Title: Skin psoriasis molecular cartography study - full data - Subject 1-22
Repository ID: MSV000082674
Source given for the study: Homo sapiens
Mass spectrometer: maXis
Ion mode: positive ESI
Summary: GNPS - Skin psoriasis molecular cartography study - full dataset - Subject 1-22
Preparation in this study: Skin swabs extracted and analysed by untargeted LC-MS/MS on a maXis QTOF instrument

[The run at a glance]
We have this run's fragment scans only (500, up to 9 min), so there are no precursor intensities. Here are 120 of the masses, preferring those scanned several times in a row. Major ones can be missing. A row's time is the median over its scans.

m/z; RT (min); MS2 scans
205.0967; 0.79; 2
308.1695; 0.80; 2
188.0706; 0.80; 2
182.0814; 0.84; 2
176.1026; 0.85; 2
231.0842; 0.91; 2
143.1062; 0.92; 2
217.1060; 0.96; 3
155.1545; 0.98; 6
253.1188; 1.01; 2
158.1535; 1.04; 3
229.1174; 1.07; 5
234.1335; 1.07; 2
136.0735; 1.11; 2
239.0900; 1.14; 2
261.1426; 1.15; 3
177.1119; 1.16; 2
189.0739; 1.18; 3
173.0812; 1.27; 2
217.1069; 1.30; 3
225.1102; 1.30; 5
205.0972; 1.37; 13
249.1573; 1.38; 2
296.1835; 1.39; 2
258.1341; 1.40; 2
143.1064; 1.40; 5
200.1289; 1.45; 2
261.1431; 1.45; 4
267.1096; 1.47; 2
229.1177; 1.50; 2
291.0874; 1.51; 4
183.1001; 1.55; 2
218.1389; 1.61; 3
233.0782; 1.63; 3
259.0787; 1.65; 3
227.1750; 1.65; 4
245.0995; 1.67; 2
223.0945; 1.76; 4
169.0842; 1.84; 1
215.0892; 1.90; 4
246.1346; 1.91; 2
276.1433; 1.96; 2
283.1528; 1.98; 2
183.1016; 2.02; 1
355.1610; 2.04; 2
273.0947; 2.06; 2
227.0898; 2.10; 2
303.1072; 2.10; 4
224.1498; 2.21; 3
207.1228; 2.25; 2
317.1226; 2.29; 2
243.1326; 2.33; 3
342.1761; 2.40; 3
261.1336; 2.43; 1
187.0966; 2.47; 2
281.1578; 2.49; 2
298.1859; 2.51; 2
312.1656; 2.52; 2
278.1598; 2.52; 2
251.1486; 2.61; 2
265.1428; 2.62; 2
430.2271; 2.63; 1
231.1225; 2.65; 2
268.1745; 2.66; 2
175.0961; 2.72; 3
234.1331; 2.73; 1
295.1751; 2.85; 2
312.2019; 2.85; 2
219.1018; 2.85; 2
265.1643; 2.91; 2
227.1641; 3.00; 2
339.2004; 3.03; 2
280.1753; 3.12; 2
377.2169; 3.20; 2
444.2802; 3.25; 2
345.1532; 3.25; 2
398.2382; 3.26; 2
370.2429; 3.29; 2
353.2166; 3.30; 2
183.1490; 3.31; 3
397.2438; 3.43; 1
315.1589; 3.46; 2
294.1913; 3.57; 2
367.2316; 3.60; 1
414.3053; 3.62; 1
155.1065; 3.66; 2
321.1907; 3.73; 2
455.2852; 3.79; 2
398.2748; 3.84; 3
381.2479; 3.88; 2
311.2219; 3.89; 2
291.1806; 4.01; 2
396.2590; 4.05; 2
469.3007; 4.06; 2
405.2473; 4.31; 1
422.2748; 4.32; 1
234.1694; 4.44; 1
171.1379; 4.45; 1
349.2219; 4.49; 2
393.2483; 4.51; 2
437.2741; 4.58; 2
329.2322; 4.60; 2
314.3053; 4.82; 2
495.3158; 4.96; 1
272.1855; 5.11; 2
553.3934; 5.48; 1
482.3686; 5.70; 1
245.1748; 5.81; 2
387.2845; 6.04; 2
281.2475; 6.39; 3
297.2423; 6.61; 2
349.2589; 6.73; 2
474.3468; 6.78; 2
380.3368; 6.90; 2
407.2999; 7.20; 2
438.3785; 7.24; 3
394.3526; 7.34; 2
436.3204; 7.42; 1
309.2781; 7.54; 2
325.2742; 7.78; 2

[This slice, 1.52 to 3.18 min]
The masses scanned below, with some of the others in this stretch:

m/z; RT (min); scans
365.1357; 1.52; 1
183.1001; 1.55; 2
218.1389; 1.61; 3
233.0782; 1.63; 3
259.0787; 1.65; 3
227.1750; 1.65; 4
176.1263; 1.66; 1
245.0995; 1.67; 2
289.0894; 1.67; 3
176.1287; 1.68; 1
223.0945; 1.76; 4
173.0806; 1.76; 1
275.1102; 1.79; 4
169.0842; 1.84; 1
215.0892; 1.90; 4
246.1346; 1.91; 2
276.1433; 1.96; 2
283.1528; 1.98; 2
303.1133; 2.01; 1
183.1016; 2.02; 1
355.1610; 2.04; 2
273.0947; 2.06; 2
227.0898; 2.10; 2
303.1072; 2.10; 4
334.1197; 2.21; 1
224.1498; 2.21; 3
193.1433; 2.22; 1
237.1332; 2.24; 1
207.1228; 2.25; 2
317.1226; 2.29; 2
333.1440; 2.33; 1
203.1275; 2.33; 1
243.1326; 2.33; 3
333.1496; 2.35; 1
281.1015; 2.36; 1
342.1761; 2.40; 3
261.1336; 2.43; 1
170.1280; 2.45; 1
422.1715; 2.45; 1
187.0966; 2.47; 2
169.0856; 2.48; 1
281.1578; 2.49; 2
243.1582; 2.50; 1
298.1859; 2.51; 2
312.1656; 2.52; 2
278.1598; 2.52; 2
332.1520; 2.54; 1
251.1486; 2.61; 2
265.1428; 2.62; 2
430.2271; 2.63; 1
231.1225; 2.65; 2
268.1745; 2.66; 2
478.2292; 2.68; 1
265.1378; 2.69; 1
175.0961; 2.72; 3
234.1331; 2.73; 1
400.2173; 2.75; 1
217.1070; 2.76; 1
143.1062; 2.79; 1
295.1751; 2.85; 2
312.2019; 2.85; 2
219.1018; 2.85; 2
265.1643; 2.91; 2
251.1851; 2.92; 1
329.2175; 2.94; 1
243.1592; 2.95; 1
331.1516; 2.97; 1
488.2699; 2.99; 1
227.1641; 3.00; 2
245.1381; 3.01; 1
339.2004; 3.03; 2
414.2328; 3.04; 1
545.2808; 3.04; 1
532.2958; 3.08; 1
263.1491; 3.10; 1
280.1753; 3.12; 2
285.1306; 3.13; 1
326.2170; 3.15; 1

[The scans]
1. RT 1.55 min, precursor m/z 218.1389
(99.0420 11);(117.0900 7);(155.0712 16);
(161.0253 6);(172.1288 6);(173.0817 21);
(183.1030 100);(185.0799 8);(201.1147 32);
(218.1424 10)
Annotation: Composition C10H20NO4+; not identified further.

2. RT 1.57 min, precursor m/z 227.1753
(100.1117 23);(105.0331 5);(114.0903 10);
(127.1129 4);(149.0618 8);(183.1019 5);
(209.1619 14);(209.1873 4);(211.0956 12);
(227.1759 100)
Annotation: Likely formula C12H22N2O2 ([M+H]+, ion C12H23N2O2+).

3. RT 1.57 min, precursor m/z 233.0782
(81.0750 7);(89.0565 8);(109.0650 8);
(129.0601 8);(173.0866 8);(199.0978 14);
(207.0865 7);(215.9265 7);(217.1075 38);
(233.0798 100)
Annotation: Best ion formula, uncertain: C11H14NaO4+. This spectrum alone may not be enough to confirm it.

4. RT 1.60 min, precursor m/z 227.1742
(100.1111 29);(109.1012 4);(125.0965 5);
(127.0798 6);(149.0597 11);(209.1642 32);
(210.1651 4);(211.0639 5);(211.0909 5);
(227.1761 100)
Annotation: Best ion formula, uncertain: C12H23N2O2+. (p = 0.58).
Peaks:
100.1111: C6H14N+
109.1012: C8H13+
125.0965: C8H13O+
209.1642: C12H21N2O+
227.1761: C12H23N2O2+ (precursor)

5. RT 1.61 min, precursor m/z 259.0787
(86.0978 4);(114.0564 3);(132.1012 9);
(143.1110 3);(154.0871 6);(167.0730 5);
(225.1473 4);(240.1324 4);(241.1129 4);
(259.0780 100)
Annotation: Formula: undetermined. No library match.

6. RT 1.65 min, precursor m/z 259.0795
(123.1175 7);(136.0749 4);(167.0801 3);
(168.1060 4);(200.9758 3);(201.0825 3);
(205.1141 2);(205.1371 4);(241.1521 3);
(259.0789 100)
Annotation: Formula: undetermined. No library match.

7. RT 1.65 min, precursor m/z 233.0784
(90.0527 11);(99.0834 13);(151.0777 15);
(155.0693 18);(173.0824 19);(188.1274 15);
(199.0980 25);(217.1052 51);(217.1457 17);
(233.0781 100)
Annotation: Best ion formula, uncertain: C11H14NaO4+. This spectrum alone may not be enough to confirm it. Much of the strong signal is not assigned to this ion.

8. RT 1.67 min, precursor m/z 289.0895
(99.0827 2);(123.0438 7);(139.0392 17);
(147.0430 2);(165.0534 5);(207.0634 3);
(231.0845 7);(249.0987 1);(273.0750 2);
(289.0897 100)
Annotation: Tentative formulas, best first: C16H17O3S+, score 0.42; C12H17O8+, score 0.14; C10H18NaO8+, score 0.10. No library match.

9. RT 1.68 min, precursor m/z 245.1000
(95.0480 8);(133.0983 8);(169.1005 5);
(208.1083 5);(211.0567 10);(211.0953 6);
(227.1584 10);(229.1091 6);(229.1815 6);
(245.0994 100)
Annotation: Best ion formula, uncertain: C9H18NaO6+. Another ion of the same compound would help confirm this.

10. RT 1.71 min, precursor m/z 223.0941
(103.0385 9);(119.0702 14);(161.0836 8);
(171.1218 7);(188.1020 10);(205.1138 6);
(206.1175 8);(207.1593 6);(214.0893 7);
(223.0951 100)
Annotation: Best ion formula, uncertain: C10H16NaO4+. This scan alone may not settle the call.

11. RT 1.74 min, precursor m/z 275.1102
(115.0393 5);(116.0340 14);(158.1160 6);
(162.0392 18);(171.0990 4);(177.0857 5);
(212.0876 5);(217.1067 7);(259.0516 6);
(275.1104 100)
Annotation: Best ion formula, uncertain: C10H20NaO7+. Another ion of the same compound would help confirm this.

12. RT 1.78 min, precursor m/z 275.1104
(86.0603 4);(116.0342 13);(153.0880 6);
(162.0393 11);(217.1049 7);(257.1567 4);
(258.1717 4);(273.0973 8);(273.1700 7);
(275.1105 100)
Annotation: Best ion formula, uncertain: C10H20NaO7+. Another ion of the same compound would help confirm this.

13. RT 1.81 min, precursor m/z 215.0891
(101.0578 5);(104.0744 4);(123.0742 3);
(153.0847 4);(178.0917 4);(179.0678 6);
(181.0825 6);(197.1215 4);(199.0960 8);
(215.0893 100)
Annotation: Best ion formula, uncertain: C8H16NaO5+. Another ion of the same compound would help confirm this.

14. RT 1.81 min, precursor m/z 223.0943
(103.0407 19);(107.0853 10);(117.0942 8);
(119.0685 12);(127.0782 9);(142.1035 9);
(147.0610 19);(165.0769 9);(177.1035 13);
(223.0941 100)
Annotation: Best ion formula, uncertain: C10H16NaO4+. This scan alone may not settle the call.

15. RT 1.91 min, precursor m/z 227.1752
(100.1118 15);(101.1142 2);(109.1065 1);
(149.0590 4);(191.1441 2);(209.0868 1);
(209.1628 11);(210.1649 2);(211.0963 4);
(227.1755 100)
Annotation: Likely formula C12H22N2O2 ([M+H]+, ion C12H23N2O2+).

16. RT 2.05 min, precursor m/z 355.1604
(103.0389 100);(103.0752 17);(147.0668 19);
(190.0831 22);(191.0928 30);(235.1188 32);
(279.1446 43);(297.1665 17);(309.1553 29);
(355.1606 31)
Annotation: Best ion formula, uncertain: C14H27O10+. (p = 0.60).
Peaks:
103.0389: C4H7O3+
103.0752: C5H11O2+
235.1188: C10H19O6+
279.1446: C12H23O7+
309.1553: C13H25O8+
355.1606: C14H27O10+ (precursor)
Chance of each structure for C14H26O10 [M+H]+:
O=C(O)OCCCOCCOCCOCCOCCCOC(=O)O (29%)
COCCOC(=O)OCCOC(C)COCCOC(=O)OCCO (5%)
something else (66%)

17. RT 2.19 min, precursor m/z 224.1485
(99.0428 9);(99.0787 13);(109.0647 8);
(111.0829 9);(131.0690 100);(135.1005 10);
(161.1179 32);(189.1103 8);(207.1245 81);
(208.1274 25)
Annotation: Best ion formula, uncertain: C9H22NO5+. Another ion of the same compound would help confirm this. (p = 0.80).
Peaks:
99.0428: C5H7O2+
109.0647: C7H9O+
131.0690: C6H11O3+
135.1005: C6H15O3+
161.1179: C8H17O3+

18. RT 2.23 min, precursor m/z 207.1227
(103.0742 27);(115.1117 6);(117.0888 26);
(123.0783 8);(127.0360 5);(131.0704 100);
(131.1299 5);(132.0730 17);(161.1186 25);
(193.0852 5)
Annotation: Composition C9H19O5+; not identified further. Another ion of the same compound would help confirm this. (p = 0.98).
Peaks:
103.0742: C5H11O2+
115.1117: C7H15O+
131.0704: C6H11O3+

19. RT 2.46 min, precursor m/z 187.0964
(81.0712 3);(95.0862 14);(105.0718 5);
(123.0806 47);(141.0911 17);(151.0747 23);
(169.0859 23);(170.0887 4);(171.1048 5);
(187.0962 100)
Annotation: Likely formula C9H14O4 ([M+H]+, ion C9H15O4+). (p = 0.94).
Peaks:
95.0862: C7H11+
123.0806: C8H11O+
141.0911: C8H13O2+
151.0747: C9H11O2+
169.0859: C9H13O3+
187.0962: C9H15O4+ (precursor)
Chance of each structure for C9H14O4 [M+H]+:
3-(7-oxooxepan-2-yl)propanoic acid, O=C(O)CCC1CCCCC(=O)O1 (6%)
something else (94%)

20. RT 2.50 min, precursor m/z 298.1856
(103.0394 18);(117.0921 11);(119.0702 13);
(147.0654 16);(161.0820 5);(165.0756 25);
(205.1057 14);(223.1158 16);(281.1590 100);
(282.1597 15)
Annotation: Likely formula C12H24O7 ([M+NH4]+, ion C12H28NO7+). (p = 0.94).
Peaks:
103.0394: C4H7O3+
117.0921: C6H13O2+
119.0702: C5H11O3+
147.0654: C6H11O4+
165.0756: C6H13O5+
205.1057: C9H17O5+
223.1158: C9H19O6+
281.1590: C12H25O7+

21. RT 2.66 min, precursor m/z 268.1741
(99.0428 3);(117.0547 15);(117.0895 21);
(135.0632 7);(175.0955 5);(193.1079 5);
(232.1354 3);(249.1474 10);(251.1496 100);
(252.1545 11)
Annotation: Likely formula C11H22O6 ([M+NH4]+, ion C11H26NO6+). (p = 0.95).
Peaks:
117.0547: C5H9O3+
175.0955: C8H15O4+
193.1079: C8H17O5+
251.1496: C11H23O6+

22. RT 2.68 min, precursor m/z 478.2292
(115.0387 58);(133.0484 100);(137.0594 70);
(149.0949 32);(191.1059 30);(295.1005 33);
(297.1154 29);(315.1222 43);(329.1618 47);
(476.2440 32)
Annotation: Composition C21H36NO11+; not identified further. (p = 0.96).
Peaks:
115.0387: C5H7O3+
133.0484: C5H9O4+
137.0594: C8H9O2+
149.0949: C10H13O+
191.1059: C12H15O2+
295.1005: C11H19O9+
297.1154: C11H21O9+
315.1222: C18H19O5+
329.1618: C19H23NO4+•

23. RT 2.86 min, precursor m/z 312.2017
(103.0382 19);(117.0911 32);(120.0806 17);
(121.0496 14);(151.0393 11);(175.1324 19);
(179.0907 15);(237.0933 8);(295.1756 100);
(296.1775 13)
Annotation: Likely formula C13H26O7 ([M+NH4]+, ion C13H30NO7+). (p = 0.95).
Peaks:
103.0382: C4H7O3+
117.0911: C6H13O2+
121.0496: C4H9O4+
151.0393: C8H7O3+
175.1324: C9H19O3+
179.0907: C7H15O5+
295.1756: C13H27O7+

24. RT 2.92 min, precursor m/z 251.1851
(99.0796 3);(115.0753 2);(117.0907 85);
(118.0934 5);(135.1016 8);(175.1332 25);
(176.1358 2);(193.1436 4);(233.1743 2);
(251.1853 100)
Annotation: Likely formula C12H26O5 ([M+H]+, ion C12H27O5+). (p = 1.00). Likely class: Organooxygen compounds.
Peaks:
117.0907: C6H13O2+
135.1016: C6H15O3+
175.1332: C9H19O3+
193.1436: C9H21O4+
251.1853: C12H27O5+ (precursor)
Chance of each structure for C12H26O5 [M+H]+:
CC(O)COCC(C)OC(C)COCC(C)O (29%)
Tetrapropylene glycol, CC(O)COC(C)COC(C)COC(C)CO (18%)
CC(O)COC(C)COCC(C)OCC(C)O (17%)
1-[2-[2-(2-hydroxypropoxy)propoxy]propoxy]propan-2-ol, CC(O)COCC(C)OCC(C)OCC(C)O (9%)
3-[3-[3-(3-hydroxypropoxy)propoxy]propoxy]propan-1-ol, OCCCOCCCOCCCOCCCO (9%)
something else (18%)

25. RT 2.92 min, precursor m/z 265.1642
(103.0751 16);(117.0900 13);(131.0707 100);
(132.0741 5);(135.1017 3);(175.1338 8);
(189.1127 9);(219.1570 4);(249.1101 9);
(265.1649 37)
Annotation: Likely formula C12H24O6 ([M+H]+, ion C12H25O6+). (p = 0.95).
Peaks:
103.0751: C5H11O2+
117.0900: C6H13O2+
131.0707: C6H11O3+
175.1338: C9H19O3+
189.1127: C9H17O4+
265.1649: C12H25O6+ (precursor)
Chance of each structure for C12H24O6 [M+H]+:
CC(O)COC(C)COC(C)COC(C)C(=O)O (in silico) (14%)
2-[2-(2-hydroxypropoxy)propoxy]propyl 2-hydroxypropanoate, CC(O)COC(C)COC(C)COC(=O)C(C)O (5%)
CC(CO)OCC(C)OCC(C)OCC(O)C=O (4%)
something else (77%)

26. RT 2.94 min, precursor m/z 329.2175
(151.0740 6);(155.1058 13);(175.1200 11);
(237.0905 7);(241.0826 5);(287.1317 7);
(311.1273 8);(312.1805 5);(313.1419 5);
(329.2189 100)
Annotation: Composition C15H29N4O4+; not identified further. This scan alone may not settle the call.

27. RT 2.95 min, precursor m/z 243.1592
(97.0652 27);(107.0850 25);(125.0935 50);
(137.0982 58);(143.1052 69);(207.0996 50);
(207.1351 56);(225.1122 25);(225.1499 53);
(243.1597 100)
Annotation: Best ion formula, uncertain: C13H23O4+.

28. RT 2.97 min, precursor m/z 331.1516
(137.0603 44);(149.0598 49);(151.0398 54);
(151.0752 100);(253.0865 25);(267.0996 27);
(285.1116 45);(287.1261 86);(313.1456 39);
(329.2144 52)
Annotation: Tentative formulas, best first: C19H23O5+, score 0.31. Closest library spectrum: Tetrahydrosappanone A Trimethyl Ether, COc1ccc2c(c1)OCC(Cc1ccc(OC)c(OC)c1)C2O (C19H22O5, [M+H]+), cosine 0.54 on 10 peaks; too weak to name it.

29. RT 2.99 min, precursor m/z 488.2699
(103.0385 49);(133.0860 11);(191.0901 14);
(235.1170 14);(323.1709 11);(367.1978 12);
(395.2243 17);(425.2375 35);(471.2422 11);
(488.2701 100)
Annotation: Likely formula C20H38O12 ([M+NH4]+, ion C20H42NO12+). (p = 0.94). Likely class: Carboxylic acids and derivatives.
Peaks:
103.0385: C4H7O3+
133.0860: C6H13O3+
191.0901: C8H15O5+
235.1170: C10H19O6+
323.1709: C14H27O8+
367.1978: C16H31O9+
395.2243: C18H35O9+
425.2375: C19H37O10+
471.2422: C20H39O12+
488.2701: C20H42NO12+ (precursor)

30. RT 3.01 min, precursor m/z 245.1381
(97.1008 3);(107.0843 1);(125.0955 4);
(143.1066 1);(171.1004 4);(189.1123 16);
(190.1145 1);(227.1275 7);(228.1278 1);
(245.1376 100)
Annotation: Composition C12H21O5+; not identified further. (p = 0.96).
Peaks:
97.1008: C7H13+
107.0843: C8H11+
125.0955: C8H13O+
143.1066: C8H15O2+
171.1004: C9H15O3+
189.1123: C9H17O4+
227.1275: C12H19O4+
245.1376: C12H21O5+ (precursor)

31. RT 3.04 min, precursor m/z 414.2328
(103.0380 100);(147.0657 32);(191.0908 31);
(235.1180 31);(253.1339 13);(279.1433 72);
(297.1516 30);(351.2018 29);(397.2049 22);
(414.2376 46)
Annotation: Likely formula C17H32O10 ([M+NH4]+, ion C17H36NO10+). (p = 0.95). Likely class: Carboxylic acids and derivatives.
Peaks:
103.0380: C4H7O3+
147.0657: C6H11O4+
191.0908: C8H15O5+
235.1180: C10H19O6+
279.1433: C12H23O7+
351.2018: C16H31O8+
397.2049: C17H33O10+
414.2376: C17H36NO10+ (precursor)

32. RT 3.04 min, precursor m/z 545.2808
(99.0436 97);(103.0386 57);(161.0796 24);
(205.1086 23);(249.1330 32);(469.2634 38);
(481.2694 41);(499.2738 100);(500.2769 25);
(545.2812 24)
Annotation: Losses from the precursor: CH2O2 to 499.2738. Small ions: 103.0386 C4H7O3+. Formula: undetermined. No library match.

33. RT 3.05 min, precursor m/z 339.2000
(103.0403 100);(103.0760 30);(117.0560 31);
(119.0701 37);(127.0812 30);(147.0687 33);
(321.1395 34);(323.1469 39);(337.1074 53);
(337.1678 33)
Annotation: Composition C15H31O8+; not identified further. This scan alone may not settle the call.

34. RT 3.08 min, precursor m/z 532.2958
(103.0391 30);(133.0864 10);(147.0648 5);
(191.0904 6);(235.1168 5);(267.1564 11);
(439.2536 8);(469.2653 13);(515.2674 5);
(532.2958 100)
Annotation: Losses from the precursor: NH3 to 515.2674. Small ions: 133.0864 C6H13O3+, 103.0391 C4H7O3+. Commonly read as 133.0864 (polyethylene glycol unit), though other structures fit. Formula: undetermined. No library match.

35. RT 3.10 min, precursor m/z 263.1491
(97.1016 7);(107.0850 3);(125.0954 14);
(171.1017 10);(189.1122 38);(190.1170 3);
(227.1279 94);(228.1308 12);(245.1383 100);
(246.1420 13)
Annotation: A weak lead: MG 9:1;O2, C12H22O6, [M+H]+. (p = 0.51).
Peaks:
97.1016: C7H13+
125.0954: C8H13O+
171.1017: C9H15O3+
189.1122: C9H17O4+
227.1279: C12H19O4+
245.1383: C12H21O5+

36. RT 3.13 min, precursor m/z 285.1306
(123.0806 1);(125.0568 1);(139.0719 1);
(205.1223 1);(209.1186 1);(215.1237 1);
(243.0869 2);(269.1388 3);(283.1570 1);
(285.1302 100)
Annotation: Comes out with scan 35, and together they fit one molecule, C12H22O6, as [M+H]+ there and [M+Na]+ here. So this ion is probably C12H22NaO6+.

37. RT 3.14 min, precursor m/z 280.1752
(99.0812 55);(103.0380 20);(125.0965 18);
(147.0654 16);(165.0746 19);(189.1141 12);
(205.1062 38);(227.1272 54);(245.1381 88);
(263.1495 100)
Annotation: Elutes with scan 35, and together they fit one molecule, C12H22O6, as [M+H]+ there and [M+NH4]+ here. The ion is then C12H26NO6+.
Peaks:
99.0812: C6H11O+
103.0380: C4H7O3+
125.0965: C8H13O+
147.0654: C6H11O4+
165.0746: C6H13O5+
189.1141: C12H15NO+•
205.1062: C9H17O5+
227.1272: C12H19O4+
245.1381: C12H21O5+
263.1495: C12H23O6+

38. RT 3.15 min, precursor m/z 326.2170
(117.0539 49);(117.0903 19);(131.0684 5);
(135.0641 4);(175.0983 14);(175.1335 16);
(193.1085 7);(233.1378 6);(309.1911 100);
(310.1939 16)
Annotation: Likely formula C14H28O7 ([M+NH4]+, ion C14H32NO7+). (p = 0.98).
Peaks:
117.0539: C5H9O3+
117.0903: C6H13O2+
175.0983: C11H13NO+•
175.1335: C9H19O3+
233.1378: C11H21O5+
309.1911: C14H29O7+

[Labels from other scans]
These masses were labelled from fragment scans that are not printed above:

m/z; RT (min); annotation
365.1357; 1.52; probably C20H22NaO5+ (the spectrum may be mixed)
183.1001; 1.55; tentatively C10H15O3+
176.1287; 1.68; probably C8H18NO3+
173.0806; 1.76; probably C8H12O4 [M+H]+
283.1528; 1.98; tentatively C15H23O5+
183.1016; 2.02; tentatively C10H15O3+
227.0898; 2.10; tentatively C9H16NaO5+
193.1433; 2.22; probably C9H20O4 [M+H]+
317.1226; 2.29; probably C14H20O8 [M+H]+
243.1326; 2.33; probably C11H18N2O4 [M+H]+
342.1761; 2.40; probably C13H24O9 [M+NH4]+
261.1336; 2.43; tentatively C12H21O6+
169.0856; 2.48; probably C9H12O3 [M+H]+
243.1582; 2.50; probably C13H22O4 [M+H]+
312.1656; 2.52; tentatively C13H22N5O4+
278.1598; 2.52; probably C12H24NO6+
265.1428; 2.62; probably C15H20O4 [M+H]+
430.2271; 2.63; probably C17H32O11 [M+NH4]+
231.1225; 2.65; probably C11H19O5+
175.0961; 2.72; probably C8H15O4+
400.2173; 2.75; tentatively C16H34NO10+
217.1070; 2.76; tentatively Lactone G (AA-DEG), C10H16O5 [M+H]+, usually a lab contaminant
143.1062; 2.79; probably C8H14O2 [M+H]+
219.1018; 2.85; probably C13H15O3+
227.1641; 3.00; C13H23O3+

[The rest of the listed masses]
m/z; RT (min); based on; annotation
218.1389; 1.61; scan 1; probably C10H20NO4+
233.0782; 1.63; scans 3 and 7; tentatively C11H14NaO4+
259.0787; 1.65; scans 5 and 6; not assigned
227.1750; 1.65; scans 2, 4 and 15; probably C12H22N2O2 [M+H]+
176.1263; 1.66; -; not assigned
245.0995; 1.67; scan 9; tentatively C9H18NaO6+
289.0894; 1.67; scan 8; not assigned
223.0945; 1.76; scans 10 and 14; tentatively C10H16NaO4+
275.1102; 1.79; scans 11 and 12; tentatively C10H20NaO7+
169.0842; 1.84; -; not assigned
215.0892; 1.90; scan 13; tentatively C8H16NaO5+
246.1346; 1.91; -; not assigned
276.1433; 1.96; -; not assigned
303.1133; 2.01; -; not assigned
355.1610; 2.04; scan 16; tentatively C14H27O10+
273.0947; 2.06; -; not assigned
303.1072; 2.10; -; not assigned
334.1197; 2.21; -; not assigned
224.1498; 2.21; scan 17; tentatively C9H22NO5+
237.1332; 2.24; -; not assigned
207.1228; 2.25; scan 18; probably C9H19O5+
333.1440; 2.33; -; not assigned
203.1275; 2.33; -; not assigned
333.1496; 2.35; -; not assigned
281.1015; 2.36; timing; probably [M+H-2H2O]+ of the molecule that gives 317.1226 (C14H20O8)
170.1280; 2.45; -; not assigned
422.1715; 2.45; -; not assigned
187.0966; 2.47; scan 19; probably C9H14O4 [M+H]+
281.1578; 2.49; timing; probably [M+H]+ of the molecule that gives 298.1859 (C12H24O7)
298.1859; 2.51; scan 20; probably C12H24O7 [M+NH4]+
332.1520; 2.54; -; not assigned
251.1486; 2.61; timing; probably [M+H]+ of the molecule that gives 268.1745 (C11H22O6)
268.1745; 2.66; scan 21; probably C11H22O6 [M+NH4]+
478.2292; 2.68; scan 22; C21H36NO11+
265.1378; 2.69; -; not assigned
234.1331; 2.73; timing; probably [M+NH4]+ of the molecule that gives 217.1070 (tentatively Lactone G (AA-DEG)), usually a lab contaminant
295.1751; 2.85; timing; probably [M+H]+ of the molecule that gives 312.2019 (C13H26O7)
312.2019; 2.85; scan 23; probably C13H26O7 [M+NH4]+
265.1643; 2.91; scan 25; probably C12H24O6 [M+H]+
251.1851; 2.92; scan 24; probably C12H26O5 [M+H]+
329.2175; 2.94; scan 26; probably C15H29N4O4+
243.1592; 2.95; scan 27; tentatively C13H23O4+
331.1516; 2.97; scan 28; not assigned
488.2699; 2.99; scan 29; probably C20H38O12 [M+NH4]+
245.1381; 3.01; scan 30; C12H21O5+
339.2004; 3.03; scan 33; probably C15H31O8+
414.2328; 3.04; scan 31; probably C17H32O10 [M+NH4]+
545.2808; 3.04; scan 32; not assigned
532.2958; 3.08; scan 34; not assigned
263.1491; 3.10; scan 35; tentatively MG 9:1;O2, C12H22O6 [M+H]+
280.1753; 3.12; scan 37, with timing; probably [M+NH4]+ of the molecule that gives 263.1491 (tentatively MG 9:1;O2)
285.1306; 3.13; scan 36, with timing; probably [M+Na]+ of the molecule that gives 263.1491 (tentatively MG 9:1;O2)
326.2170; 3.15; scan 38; probably C14H28O7 [M+NH4]+

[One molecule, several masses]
- At 2.29 min, 2 masses probably come from one molecule, C14H20O8: 317.1226 [M+H]+ and 281.1015 [M+H-2H2O]+.
- At 2.51 min, 2 masses probably come from one molecule, C12H24O7: 298.1859 [M+NH4]+ and 281.1578 [M+H]+.
- At 2.66 min, 2 masses probably come from one molecule, C11H22O6: 268.1745 [M+NH4]+ and 251.1486 [M+H]+.
- At 2.76 min, 2 masses probably come from one molecule, tentatively Lactone G (AA-DEG) (C10H16O5), usually a lab contaminant: 217.1070 [M+H]+ and 234.1331 [M+NH4]+.
- At 2.85 min, 2 masses probably come from one molecule, C13H26O7: 312.2019 [M+NH4]+ and 295.1751 [M+H]+.
- At 3.10 min, 3 masses probably come from one molecule, tentatively MG 9:1;O2 (C12H22O6): 263.1491 [M+H]+, 285.1306 [M+Na]+ and 280.1753 [M+NH4]+.